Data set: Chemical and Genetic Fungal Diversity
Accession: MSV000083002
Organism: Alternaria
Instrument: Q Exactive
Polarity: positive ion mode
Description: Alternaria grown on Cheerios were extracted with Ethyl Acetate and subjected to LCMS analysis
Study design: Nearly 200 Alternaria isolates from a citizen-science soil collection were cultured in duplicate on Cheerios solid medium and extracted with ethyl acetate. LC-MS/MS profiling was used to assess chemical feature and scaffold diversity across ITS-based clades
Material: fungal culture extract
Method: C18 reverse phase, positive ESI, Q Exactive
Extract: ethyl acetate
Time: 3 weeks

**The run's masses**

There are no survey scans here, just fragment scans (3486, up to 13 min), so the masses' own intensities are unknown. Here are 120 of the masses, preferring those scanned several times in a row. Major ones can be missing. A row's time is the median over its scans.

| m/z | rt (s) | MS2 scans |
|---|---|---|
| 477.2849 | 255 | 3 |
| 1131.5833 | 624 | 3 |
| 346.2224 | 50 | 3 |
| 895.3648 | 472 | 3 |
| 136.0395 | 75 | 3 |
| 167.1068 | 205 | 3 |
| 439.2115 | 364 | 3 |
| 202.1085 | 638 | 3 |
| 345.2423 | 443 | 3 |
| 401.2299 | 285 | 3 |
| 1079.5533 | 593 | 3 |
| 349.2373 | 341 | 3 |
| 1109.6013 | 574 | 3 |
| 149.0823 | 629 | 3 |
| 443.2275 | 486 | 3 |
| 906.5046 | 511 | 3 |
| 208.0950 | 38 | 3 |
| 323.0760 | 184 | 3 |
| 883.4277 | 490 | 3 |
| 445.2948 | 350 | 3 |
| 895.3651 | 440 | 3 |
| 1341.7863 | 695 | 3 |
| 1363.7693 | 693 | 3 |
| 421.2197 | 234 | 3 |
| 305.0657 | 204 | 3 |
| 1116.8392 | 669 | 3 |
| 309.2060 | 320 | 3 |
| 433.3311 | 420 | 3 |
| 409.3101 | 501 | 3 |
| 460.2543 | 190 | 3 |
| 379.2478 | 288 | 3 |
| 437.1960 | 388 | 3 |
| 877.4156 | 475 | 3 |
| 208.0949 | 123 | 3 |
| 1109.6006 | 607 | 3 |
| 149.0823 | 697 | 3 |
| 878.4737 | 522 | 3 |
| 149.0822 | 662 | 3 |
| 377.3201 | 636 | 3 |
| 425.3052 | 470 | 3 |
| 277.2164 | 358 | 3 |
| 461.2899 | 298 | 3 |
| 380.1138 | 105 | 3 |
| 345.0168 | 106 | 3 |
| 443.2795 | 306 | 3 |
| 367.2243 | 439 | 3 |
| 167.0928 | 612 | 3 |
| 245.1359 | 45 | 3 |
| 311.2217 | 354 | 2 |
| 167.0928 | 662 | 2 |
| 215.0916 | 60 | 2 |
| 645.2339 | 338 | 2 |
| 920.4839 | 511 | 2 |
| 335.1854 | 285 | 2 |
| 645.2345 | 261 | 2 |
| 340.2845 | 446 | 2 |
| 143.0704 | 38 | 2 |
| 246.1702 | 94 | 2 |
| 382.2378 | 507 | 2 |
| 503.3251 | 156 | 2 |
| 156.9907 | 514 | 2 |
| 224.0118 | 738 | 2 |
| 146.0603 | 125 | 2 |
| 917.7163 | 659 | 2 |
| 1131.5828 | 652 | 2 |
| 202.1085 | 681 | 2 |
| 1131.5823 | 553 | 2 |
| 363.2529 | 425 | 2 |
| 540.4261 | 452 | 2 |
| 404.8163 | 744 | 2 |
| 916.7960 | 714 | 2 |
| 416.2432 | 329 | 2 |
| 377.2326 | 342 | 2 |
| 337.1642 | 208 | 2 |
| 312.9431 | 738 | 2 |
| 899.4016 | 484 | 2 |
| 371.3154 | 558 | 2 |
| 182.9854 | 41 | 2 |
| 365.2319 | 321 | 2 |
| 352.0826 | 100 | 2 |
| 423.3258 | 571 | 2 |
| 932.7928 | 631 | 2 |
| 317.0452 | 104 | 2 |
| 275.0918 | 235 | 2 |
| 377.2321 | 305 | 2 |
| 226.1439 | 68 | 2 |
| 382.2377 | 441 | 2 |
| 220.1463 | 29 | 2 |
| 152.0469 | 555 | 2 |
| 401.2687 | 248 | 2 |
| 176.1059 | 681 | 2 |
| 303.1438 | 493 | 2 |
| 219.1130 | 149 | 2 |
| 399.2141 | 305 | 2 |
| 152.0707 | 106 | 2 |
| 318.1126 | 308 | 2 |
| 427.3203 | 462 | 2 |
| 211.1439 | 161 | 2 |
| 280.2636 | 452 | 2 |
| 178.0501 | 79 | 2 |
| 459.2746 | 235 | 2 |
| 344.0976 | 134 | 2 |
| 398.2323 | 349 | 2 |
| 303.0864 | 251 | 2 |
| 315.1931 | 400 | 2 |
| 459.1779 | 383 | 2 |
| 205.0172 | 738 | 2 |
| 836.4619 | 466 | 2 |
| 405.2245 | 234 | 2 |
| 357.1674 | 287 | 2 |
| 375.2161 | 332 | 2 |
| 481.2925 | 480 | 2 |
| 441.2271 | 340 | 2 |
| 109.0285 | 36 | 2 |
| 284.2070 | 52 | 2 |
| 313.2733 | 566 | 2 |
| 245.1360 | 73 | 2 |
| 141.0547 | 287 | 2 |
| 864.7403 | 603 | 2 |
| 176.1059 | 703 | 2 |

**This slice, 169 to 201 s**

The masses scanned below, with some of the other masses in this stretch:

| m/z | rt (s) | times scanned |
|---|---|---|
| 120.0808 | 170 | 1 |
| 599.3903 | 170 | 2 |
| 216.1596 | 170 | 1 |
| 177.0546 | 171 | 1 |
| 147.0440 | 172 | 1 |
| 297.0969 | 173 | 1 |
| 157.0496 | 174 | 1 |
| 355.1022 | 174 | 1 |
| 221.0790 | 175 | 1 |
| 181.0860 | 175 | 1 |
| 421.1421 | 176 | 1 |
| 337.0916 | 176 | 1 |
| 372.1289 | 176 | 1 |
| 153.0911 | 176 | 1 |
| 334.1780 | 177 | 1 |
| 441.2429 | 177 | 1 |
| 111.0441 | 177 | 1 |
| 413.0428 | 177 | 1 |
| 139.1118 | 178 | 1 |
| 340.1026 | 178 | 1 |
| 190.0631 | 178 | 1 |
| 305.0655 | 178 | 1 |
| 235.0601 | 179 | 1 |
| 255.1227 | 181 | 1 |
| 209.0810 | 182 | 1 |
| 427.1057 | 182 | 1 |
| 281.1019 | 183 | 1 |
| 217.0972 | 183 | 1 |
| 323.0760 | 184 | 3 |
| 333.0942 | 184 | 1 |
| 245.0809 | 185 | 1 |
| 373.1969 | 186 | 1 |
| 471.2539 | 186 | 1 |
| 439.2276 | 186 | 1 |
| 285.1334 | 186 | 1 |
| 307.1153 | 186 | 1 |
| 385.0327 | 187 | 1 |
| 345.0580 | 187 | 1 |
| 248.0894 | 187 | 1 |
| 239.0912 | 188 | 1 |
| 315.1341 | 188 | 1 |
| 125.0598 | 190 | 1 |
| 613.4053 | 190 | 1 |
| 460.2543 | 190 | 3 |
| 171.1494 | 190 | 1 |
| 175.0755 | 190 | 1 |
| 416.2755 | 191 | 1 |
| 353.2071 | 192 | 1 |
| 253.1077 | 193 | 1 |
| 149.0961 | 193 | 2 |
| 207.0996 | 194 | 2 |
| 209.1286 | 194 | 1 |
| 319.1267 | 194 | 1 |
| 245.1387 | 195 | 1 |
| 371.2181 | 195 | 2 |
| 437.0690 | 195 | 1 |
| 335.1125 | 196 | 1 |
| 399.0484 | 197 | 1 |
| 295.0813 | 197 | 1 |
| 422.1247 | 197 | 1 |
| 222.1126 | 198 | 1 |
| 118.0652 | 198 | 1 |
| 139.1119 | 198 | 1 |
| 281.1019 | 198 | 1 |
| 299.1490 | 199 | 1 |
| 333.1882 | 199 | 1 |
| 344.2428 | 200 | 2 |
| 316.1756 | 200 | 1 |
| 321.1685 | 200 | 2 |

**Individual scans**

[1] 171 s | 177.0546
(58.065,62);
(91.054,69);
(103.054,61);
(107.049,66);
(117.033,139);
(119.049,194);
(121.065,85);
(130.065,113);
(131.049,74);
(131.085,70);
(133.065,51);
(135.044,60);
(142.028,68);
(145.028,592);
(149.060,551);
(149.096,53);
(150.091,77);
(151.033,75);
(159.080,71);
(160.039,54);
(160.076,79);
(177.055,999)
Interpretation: C10H9O3+; most likely C10H8O3 as [M+H]+. No structure assigned.
Annotated peaks: 91.054: C7H7+ (loss of C3H2O3); 103.054: C8H7+ (loss of C2H2O3); 107.049: C7H7O+ (loss of C3H2O2); 117.033: C8H5O+ (loss of C2H4O2); 119.049: C8H7O+ (loss of C2H2O2); 121.065: C8H9O+ (loss of C2O2); 131.049: C9H7O+ (loss of CH2O2); 133.065: C9H9O+ (loss of CO2); 135.044: C8H7O2+ (loss of C2H2O); 145.028: C9H5O2+ (loss of CH4O); 149.060: C9H9O2+ (loss of CO); 177.055: C10H9O3+ (precursor)

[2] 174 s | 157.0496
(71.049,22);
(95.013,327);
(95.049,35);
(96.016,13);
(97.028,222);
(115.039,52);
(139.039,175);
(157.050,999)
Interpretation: Composition C7H9O4+; not identified further.
Annotated peaks: 71.049: C4H7O+ (loss of C3H2O3); 95.013: C5H3O2+ (loss of C2H6O2); 95.049: C6H7O+ (loss of CH2O3); 97.028: C5H5O2+ (loss of C2H4O2); 115.039: C5H7O3+ (loss of C2H2O); 139.039: C7H7O3+ (loss of H2O); 157.050: C7H9O4+ (precursor)

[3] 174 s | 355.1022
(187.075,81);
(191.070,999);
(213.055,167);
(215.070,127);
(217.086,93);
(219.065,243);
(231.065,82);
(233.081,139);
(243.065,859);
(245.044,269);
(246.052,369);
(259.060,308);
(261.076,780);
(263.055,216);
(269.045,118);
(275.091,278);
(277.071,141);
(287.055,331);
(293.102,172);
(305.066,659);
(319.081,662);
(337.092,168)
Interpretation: Composition C16H19O9+; not identified further.
Annotated peaks: 187.075: C12H11O2+; 191.070: C11H11O3+; 213.055: C13H9O3+; 215.070: C13H11O3+; 217.086: C13H13O3+; 219.065: C12H11O4+; 231.065: C13H11O4+; 233.081: C13H13O4+; 243.065: C14H11O4+; 245.044: C13H9O5+; 246.052: C13H10O5+•; 259.060: C14H11O5+; 261.076: C14H13O5+ (loss of C2H6O4); 263.055: C13H11O6+ (loss of C3H8O3); 269.045: C15H9O5+; 275.091: C15H15O5+ (loss of CH4O4); 277.071: C14H13O6+ (loss of C2H6O3); 287.055: C15H11O6+; 293.102: C15H17O6+ (loss of CH2O3); 305.066: C15H13O7+; 319.081: C16H15O7+ (loss of 2 H2O); 337.092: C16H17O8+ (loss of H2O)

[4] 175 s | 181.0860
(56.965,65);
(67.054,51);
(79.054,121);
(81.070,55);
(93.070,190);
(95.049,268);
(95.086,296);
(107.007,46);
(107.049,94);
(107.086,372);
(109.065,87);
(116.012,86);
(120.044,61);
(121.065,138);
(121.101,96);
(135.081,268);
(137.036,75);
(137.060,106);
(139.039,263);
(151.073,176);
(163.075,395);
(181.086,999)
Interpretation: Composition C10H13O3+; not identified further.
Annotated peaks: 67.054: C5H7+; 79.054: C6H7+; 81.070: C6H9+; 93.070: C7H9+ (loss of C3H4O3); 95.049: C6H7O+ (loss of C4H6O2); 95.086: C7H11+ (loss of C3H2O3); 107.049: C7H7O+ (loss of C3H6O2); 107.086: C8H11+ (loss of C2H2O3); 109.065: C7H9O+ (loss of C3H4O2); 121.065: C8H9O+ (loss of C2H4O2); 135.081: C9H11O+ (loss of CH2O2); 137.060: C8H9O2+ (loss of C2H4O); 139.039: C7H7O3+ (loss of C3H6); 163.075: C10H11O2+ (loss of H2O); 181.086: C10H13O3+ (precursor)

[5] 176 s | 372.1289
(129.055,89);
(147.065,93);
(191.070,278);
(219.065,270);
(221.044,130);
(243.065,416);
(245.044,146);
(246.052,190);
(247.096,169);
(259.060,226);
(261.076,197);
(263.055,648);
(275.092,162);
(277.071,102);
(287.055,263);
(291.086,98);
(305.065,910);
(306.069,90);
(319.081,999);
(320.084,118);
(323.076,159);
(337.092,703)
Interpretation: C16H22NO9+; most likely C16H18O9 as [M+NH4]+. No structure assigned.
Annotated peaks: 129.055: C6H9O3+; 147.065: C6H11O4+; 191.070: C11H11O3+; 219.065: C12H11O4+; 221.044: C11H9O5+; 243.065: C14H11O4+; 245.044: C13H9O5+; 246.052: C13H10O5+•; 247.096: C14H15O4+; 259.060: C14H11O5+; 261.076: C14H13O5+; 263.055: C13H11O6+; 275.092: C15H15O5+; 277.071: C14H13O6+; 287.055: C15H11O6+; 291.086: C15H15O6+; 305.065: C15H13O7+; 319.081: C16H15O7+ (loss of 2 H2O + NH3); 323.076: C15H15O8+; 337.092: C16H17O8+ (loss of H2O + NH3)

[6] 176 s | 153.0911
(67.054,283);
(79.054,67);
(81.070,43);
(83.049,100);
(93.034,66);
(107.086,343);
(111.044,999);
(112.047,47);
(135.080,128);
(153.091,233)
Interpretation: Composition C9H13O2+; not identified further.
Annotated peaks: 67.054: C5H7+ (loss of C4H6O2); 79.054: C6H7+ (loss of C3H6O2); 81.070: C6H9+ (loss of C3H4O2); 83.049: C5H7O+ (loss of C4H6O); 93.034: C6H5O+ (loss of C3H8O); 107.086: C8H11+ (loss of CH2O2); 111.044: C6H7O2+ (loss of C3H6); 135.080: C9H11O+ (loss of H2O); 153.091: C9H13O2+ (precursor)

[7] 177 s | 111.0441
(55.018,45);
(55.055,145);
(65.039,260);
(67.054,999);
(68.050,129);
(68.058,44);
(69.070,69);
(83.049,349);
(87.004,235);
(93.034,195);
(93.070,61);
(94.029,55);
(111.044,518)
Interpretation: Composition C6H7O2+; not identified further.
Annotated peaks: 55.018: C3H3O+ (loss of C3H4O); 55.055: C4H7+ (loss of C2O2); 65.039: C5H5+ (loss of CH2O2); 67.054: C5H7+ (loss of CO2); 83.049: C5H7O+ (loss of CO); 93.034: C6H5O+ (loss of H2O); 111.044: C6H7O2+ (precursor)

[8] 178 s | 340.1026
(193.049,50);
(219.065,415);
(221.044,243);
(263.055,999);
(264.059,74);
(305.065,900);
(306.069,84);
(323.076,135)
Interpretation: C15H18NO8+; most likely C15H14O8 as [M+NH4]+. No structure assigned.
Annotated peaks: 193.049: C10H9O4+; 219.065: C12H11O4+; 221.044: C11H9O5+; 263.055: C13H11O6+ (loss of C2H7NO2); 305.065: C15H13O7+ (loss of H2O + NH3); 323.076: C15H15O8+ (loss of NH3)

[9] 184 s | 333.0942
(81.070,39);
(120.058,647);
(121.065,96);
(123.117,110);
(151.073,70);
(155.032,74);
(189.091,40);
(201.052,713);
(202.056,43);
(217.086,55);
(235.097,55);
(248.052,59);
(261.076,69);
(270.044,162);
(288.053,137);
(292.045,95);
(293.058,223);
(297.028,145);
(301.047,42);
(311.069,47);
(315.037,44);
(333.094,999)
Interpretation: C15H18NaO7+; most likely C15H18O7 as [M+Na]+. No structure assigned.
Annotated peaks: 81.070: C6H9+; 120.058: C8H8O+•; 121.065: C8H9O+; 123.117: C9H15+; 151.073: C7H12NaO2+; 155.032: C5H8NaO4+; 189.091: C12H13O2+; 201.052: C10H10NaO3+; 217.086: C13H13O3+; 235.097: C13H15O4+ (loss of C2H3NaO3); 261.076: C14H13O5+; 333.094: C15H18NaO7+ (precursor)

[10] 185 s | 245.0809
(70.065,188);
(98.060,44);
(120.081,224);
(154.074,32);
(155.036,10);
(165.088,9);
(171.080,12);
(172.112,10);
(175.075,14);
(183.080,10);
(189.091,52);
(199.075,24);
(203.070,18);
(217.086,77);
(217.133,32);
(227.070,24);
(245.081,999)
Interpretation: Precursor loses H2O to 227.070, CO to 217.086, CH2O2 to 199.075. Fragments with one fitting formula: 98.060 C5H8NO+, 70.065 C4H8N+.

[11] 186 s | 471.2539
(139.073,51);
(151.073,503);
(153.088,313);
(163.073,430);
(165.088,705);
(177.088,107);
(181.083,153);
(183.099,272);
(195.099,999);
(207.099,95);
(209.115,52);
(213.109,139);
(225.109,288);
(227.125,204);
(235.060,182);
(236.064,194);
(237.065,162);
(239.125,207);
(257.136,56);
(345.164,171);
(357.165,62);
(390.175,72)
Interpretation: No confident match or formula.

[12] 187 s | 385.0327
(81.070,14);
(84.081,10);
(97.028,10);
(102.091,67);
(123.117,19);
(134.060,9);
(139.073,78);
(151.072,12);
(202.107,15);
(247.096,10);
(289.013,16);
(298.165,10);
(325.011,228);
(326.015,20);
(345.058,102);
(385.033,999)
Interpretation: Ion formula probably C14H16Cl2N2NaO5+. Another ion of the same compound would help confirm this.
Annotated peaks: 81.070: C6H9+; 84.081: C5H10N+; 97.028: C5H5O2+; 102.091: C5H12NO+; 123.117: C9H15+; 134.060: C8H8NO+; 139.073: C6H12NaO2+; 151.072: C7H12NaO2+; 202.107: C9H16NO4+; 289.013: C11H11Cl2N2O3+ (loss of C3H5NaO2); 325.011: C12H12Cl2N2NaO3+ (loss of C2H4O2); 385.033: C14H16Cl2N2NaO5+ (precursor)

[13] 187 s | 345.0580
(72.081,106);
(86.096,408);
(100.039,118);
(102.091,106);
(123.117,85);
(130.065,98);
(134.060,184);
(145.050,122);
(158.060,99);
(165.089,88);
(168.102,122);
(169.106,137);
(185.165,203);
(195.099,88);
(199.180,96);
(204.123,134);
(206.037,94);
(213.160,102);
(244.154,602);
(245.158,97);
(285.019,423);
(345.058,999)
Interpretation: Fragments with one fitting formula: 145.050 C6H9O4+, 130.065 C9H8N+, 123.117 C9H15+, 102.091 C5H12NO+, 100.039 C4H6NO2+, 86.096 C5H12N+, 72.081 C4H10N+.

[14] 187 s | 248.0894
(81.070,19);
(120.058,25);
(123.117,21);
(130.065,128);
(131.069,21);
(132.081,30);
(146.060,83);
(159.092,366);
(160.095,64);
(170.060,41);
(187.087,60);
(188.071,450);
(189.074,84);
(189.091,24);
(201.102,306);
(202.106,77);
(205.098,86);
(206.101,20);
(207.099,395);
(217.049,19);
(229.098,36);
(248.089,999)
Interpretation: Ion formula probably C11H15NNaO4+. This scan alone may not settle the call.

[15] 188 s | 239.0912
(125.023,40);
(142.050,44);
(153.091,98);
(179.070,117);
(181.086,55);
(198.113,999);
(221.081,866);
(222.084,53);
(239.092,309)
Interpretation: C12H15O5+; most likely C12H14O5 as [M+H]+. No structure assigned.

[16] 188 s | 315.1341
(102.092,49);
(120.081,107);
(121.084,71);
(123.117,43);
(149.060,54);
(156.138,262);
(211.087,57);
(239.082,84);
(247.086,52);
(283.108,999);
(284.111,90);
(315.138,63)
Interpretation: Ion formula probably C17H19N2O4+.
Annotated peaks: 102.092: C5H12NO+; 120.081: C8H10N+; 123.117: C9H15+; 149.060: C9H9O2+; 211.087: C13H11N2O+; 239.082: C14H11N2O2+ (loss of C3H8O2); 247.086: C16H11N2O+; 283.108: C16H15N2O3+ (loss of CH4O)

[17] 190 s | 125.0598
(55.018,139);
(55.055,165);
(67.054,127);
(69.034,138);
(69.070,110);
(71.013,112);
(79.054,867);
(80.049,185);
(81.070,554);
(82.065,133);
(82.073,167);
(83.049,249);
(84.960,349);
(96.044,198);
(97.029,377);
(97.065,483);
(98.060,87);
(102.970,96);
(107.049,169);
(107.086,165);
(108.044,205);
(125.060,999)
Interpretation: C7H9O2+; most likely C7H8O2 as [M+H]+. No structure assigned.
Annotated peaks: 55.018: C3H3O+ (loss of C4H6O); 55.055: C4H7+ (loss of C3H2O2); 67.054: C5H7+ (loss of C2H2O2); 69.034: C4H5O+ (loss of C3H4O); 69.070: C5H9+ (loss of C2O2); 71.013: C3H3O2+ (loss of C4H6); 79.054: C6H7+ (loss of CH2O2); 81.070: C6H9+ (loss of CO2); 83.049: C5H7O+ (loss of C2H2O); 97.029: C5H5O2+ (loss of C2H4); 97.065: C6H9O+ (loss of CO); 107.049: C7H7O+ (loss of H2O); 125.060: C7H9O2+ (precursor)

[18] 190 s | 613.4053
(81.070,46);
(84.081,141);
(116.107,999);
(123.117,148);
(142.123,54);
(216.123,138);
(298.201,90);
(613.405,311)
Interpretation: C32H57N2O9+; most likely C32H56N2O9 as [M+H]+. No structure assigned.
Annotated peaks: 81.070: C6H9+; 84.081: C5H10N+; 116.107: C6H14NO+; 123.117: C9H15+; 142.123: C8H16NO+; 216.123: C10H18NO4+; 298.201: C16H28NO4+; 613.405: C32H57N2O9+ (precursor)

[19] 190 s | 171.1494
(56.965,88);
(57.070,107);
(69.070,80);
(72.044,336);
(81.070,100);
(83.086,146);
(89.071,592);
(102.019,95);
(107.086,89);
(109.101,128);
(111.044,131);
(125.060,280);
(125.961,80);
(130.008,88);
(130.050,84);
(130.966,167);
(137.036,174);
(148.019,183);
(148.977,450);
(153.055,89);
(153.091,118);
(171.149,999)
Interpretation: Ion formula probably C9H19N2O+.

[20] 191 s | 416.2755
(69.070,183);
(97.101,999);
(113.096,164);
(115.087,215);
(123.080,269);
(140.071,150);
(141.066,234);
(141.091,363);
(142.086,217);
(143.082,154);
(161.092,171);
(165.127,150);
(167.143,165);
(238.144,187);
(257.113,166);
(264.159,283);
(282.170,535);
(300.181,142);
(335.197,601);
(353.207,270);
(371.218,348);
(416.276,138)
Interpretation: Precursor loses C2H7N to 371.218. Candidate ion formulas, none certain: C20H38N3O6+, score 0.53. Top candidate: [M+H]+ of C20H37N3O6. Assuming C20H38N3O6+: peaks explained: 371.218 C18H31N2O6+, 353.207 C18H29N2O5+, 335.197 C18H27N2O4+, 300.181 C15H26NO5+, 282.170 C15H24NO4+, 257.113 C11H17N2O5+, 238.144 C13H20NO3+, 167.143 C11H19O+, 165.127 C11H17O+, 161.092 C6H13N2O3+, 143.082 C6H11N2O2+, 142.086 C7H12NO2+, 141.091 C8H13O2+, 141.066 C6H9N2O2+, 140.071 C7H10NO2+, 123.080 C8H11O+, 115.087 C5H11N2O+, 113.096 C7H13O+, 97.101 C7H13+, 69.070 C5H9+.

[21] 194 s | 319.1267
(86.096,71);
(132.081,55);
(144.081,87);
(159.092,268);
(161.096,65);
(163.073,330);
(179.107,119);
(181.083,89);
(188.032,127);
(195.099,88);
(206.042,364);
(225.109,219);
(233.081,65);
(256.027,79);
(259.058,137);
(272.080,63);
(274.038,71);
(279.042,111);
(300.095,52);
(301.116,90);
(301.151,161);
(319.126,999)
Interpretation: C14H20N2NaO5+; most likely C14H20N2O5 as [M+Na]+. No structure assigned. This scan alone may not settle the call.
Annotated peaks: 86.096: C5H12N+; 132.081: C9H10N+; 144.081: C10H10N+; 159.092: C10H11N2+; 163.073: C8H12NaO2+; 179.107: C11H15O2+; 181.083: C8H14NaO3+; 188.032: C8H7NNaO3+; 195.099: C9H16NaO3+; 206.042: C8H9NNaO4+; 225.109: C10H18NaO4+ (loss of C4H2N2O); 233.081: C13H13O4+; 259.058: C12H12NaO5+ (loss of C2H8N2); 301.116: C14H18N2NaO4+ (loss of H2O); 319.126: C14H20N2NaO5+ (precursor)

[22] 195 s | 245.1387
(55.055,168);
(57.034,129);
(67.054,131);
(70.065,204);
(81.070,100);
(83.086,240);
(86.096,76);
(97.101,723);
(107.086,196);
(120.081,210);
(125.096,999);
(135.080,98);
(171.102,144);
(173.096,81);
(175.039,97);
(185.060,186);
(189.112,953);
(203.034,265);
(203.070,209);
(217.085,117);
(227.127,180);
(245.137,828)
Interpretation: Precursor loses H2O to 227.127, C6H10O5 to 83.086. Fragments with one fitting formula: 171.102 C9H15O3+, 125.096 C8H13O+, 120.081 C8H10N+, 107.086 C8H11+, 97.101 C7H13+, 86.096 C5H12N+, 83.086 C6H11+, 81.070 C6H9+, 70.065 C4H8N+, 67.054 C5H7+, 57.034 C3H5O+, 55.055 C4H7+.

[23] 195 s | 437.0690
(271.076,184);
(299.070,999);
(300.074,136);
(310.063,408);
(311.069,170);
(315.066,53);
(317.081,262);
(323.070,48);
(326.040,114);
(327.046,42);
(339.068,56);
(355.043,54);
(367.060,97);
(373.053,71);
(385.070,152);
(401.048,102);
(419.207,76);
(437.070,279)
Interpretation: Precursor loses 2 H2O to 401.048. Candidate ion formulas, none certain: C15H21N2O9S2+, score 0.08.

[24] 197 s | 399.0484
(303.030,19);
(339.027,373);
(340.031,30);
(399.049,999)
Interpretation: C15H18Cl2N2NaO5+; most likely C15H18Cl2N2O5 as [M+Na]+. No structure assigned. Another ion of the same compound would help confirm this.
Annotated peaks: 303.030: C12H13Cl2N2O3+ (loss of C3H5NaO2); 339.027: C13H14Cl2N2NaO3+ (loss of C2H4O2); 399.049: C15H18Cl2N2NaO5+ (precursor)

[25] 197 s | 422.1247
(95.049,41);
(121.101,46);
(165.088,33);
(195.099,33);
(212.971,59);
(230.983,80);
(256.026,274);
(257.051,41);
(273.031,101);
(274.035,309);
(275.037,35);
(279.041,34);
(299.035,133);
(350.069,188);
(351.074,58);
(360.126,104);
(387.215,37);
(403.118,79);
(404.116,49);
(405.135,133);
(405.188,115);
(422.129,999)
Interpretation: Fragments with one fitting formula: 121.101 C9H13+, 95.049 C6H7O+.

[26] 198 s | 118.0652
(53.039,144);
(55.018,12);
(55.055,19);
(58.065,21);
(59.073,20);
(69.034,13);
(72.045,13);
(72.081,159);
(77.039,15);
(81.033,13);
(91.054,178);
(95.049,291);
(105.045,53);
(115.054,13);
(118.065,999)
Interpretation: Ion formula probably C8H8N+.

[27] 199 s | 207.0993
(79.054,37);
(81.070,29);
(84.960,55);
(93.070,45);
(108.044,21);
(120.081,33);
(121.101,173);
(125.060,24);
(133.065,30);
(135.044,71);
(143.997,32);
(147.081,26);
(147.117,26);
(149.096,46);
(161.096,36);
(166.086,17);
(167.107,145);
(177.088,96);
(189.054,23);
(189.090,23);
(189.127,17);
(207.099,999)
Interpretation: Precursor loses CH2O to 177.088. Fragments with one fitting formula: 125.060 C7H9O2+, 121.101 C9H13+, 93.070 C7H9+, 81.070 C6H9+, 79.054 C6H7+. Candidate ion formulas, none certain: C10H16NaO3+, score 0.14.

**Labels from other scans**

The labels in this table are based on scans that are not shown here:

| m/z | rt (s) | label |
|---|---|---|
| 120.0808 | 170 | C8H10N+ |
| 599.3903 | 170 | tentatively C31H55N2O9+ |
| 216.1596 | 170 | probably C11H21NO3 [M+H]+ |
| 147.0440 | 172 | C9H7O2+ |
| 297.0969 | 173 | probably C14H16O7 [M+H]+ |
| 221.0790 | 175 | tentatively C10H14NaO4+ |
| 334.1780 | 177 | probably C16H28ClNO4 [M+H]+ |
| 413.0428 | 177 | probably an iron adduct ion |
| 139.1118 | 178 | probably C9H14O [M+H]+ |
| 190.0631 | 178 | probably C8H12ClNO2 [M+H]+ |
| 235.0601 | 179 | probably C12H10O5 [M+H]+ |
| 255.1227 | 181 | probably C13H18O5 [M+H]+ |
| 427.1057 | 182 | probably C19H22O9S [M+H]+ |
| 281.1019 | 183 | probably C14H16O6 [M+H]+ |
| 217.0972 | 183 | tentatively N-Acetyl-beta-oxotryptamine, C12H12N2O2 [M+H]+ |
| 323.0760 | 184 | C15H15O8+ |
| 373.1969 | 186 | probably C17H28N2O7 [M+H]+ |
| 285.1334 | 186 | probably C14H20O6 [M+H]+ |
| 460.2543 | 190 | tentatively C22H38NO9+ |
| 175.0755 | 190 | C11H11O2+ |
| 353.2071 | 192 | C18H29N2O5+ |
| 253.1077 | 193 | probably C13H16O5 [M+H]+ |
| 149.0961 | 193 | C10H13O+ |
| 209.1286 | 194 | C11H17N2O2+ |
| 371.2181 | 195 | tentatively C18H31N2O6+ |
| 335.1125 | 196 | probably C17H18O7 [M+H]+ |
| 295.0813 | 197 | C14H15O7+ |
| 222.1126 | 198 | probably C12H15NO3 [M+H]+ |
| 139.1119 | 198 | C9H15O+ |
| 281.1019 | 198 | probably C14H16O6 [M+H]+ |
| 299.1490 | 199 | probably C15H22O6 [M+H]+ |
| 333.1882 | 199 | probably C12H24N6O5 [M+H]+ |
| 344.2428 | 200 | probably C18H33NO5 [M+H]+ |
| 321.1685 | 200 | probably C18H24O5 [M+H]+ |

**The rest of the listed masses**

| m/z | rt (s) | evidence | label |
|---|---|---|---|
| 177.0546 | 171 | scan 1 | probably C10H8O3 [M+H]+ |
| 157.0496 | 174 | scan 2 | C7H9O4+ |
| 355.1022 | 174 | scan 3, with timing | probably [M+H]+ of the molecule that gives 372.1289 (C16H18O9) |
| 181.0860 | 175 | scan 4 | C10H13O3+ |
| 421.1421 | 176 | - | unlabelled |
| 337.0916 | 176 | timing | probably [M+H-H2O]+ of the molecule that gives 372.1289 (C16H18O9) |
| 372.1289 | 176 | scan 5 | probably C16H18O9 [M+NH4]+ |
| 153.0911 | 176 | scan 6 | C9H13O2+ |
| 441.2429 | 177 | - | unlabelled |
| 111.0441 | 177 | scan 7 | C6H7O2+ |
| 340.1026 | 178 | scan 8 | probably C15H14O8 [M+NH4]+ |
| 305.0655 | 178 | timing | probably [M+H-H2O]+ of the molecule that gives 340.1026 (C15H14O8) |
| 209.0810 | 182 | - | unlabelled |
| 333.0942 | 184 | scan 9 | probably C15H18O7 [M+Na]+ |
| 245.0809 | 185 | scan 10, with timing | probably [M+H-2H2O]+ of the molecule that gives 281.1019 (C14H16O6) |
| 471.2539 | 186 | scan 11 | unlabelled |
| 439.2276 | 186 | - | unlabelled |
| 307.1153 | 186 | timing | probably [M+Na]+ of the molecule that gives 285.1334 (C14H20O6) |
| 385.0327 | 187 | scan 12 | tentatively C14H16Cl2N2NaO5+ |
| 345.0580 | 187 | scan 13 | unlabelled |
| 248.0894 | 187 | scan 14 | tentatively C11H15NNaO4+ |
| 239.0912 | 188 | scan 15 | probably C12H14O5 [M+H]+ |
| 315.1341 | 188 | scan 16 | tentatively C17H19N2O4+ |
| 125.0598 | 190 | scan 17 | probably C7H8O2 [M+H]+ |
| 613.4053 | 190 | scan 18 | probably C32H56N2O9 [M+H]+ |
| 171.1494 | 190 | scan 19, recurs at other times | tentatively C9H19N2O+ (perhaps background, or a peak's tail) |
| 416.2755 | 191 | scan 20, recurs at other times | unlabelled (perhaps background, or a peak's tail) |
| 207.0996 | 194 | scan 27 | unlabelled |
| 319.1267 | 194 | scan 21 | probably C14H20N2O5 [M+Na]+ |
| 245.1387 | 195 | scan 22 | unlabelled |
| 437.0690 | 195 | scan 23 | unlabelled |
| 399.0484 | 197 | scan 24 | probably C15H18Cl2N2O5 [M+Na]+ |
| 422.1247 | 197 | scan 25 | unlabelled |
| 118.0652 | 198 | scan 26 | tentatively C8H8N+ |
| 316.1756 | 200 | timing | probably [M+NH4]+ of the molecule that gives 299.1490 (C15H22O6) |

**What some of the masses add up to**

- At 176 s, 3 masses probably come from one molecule, C16H18O9: 372.1289 [M+NH4]+, 355.1022 [M+H]+ and 337.0916 [M+H-H2O]+.
- At 178 s, 2 masses probably come from one molecule, C15H14O8: 340.1026 [M+NH4]+ and 305.0655 [M+H-H2O]+.
- At 183 s, 2 masses probably come from one molecule, C14H16O6: 281.1019 [M+H]+ and 245.0809 [M+H-2H2O]+.
- At 186 s, 2 masses probably come from one molecule, C14H20O6: 285.1334 [M+H]+ and 307.1153 [M+Na]+.
- At 199 s, 2 masses probably come from one molecule, C15H22O6: 299.1490 [M+H]+ and 316.1756 [M+NH4]+.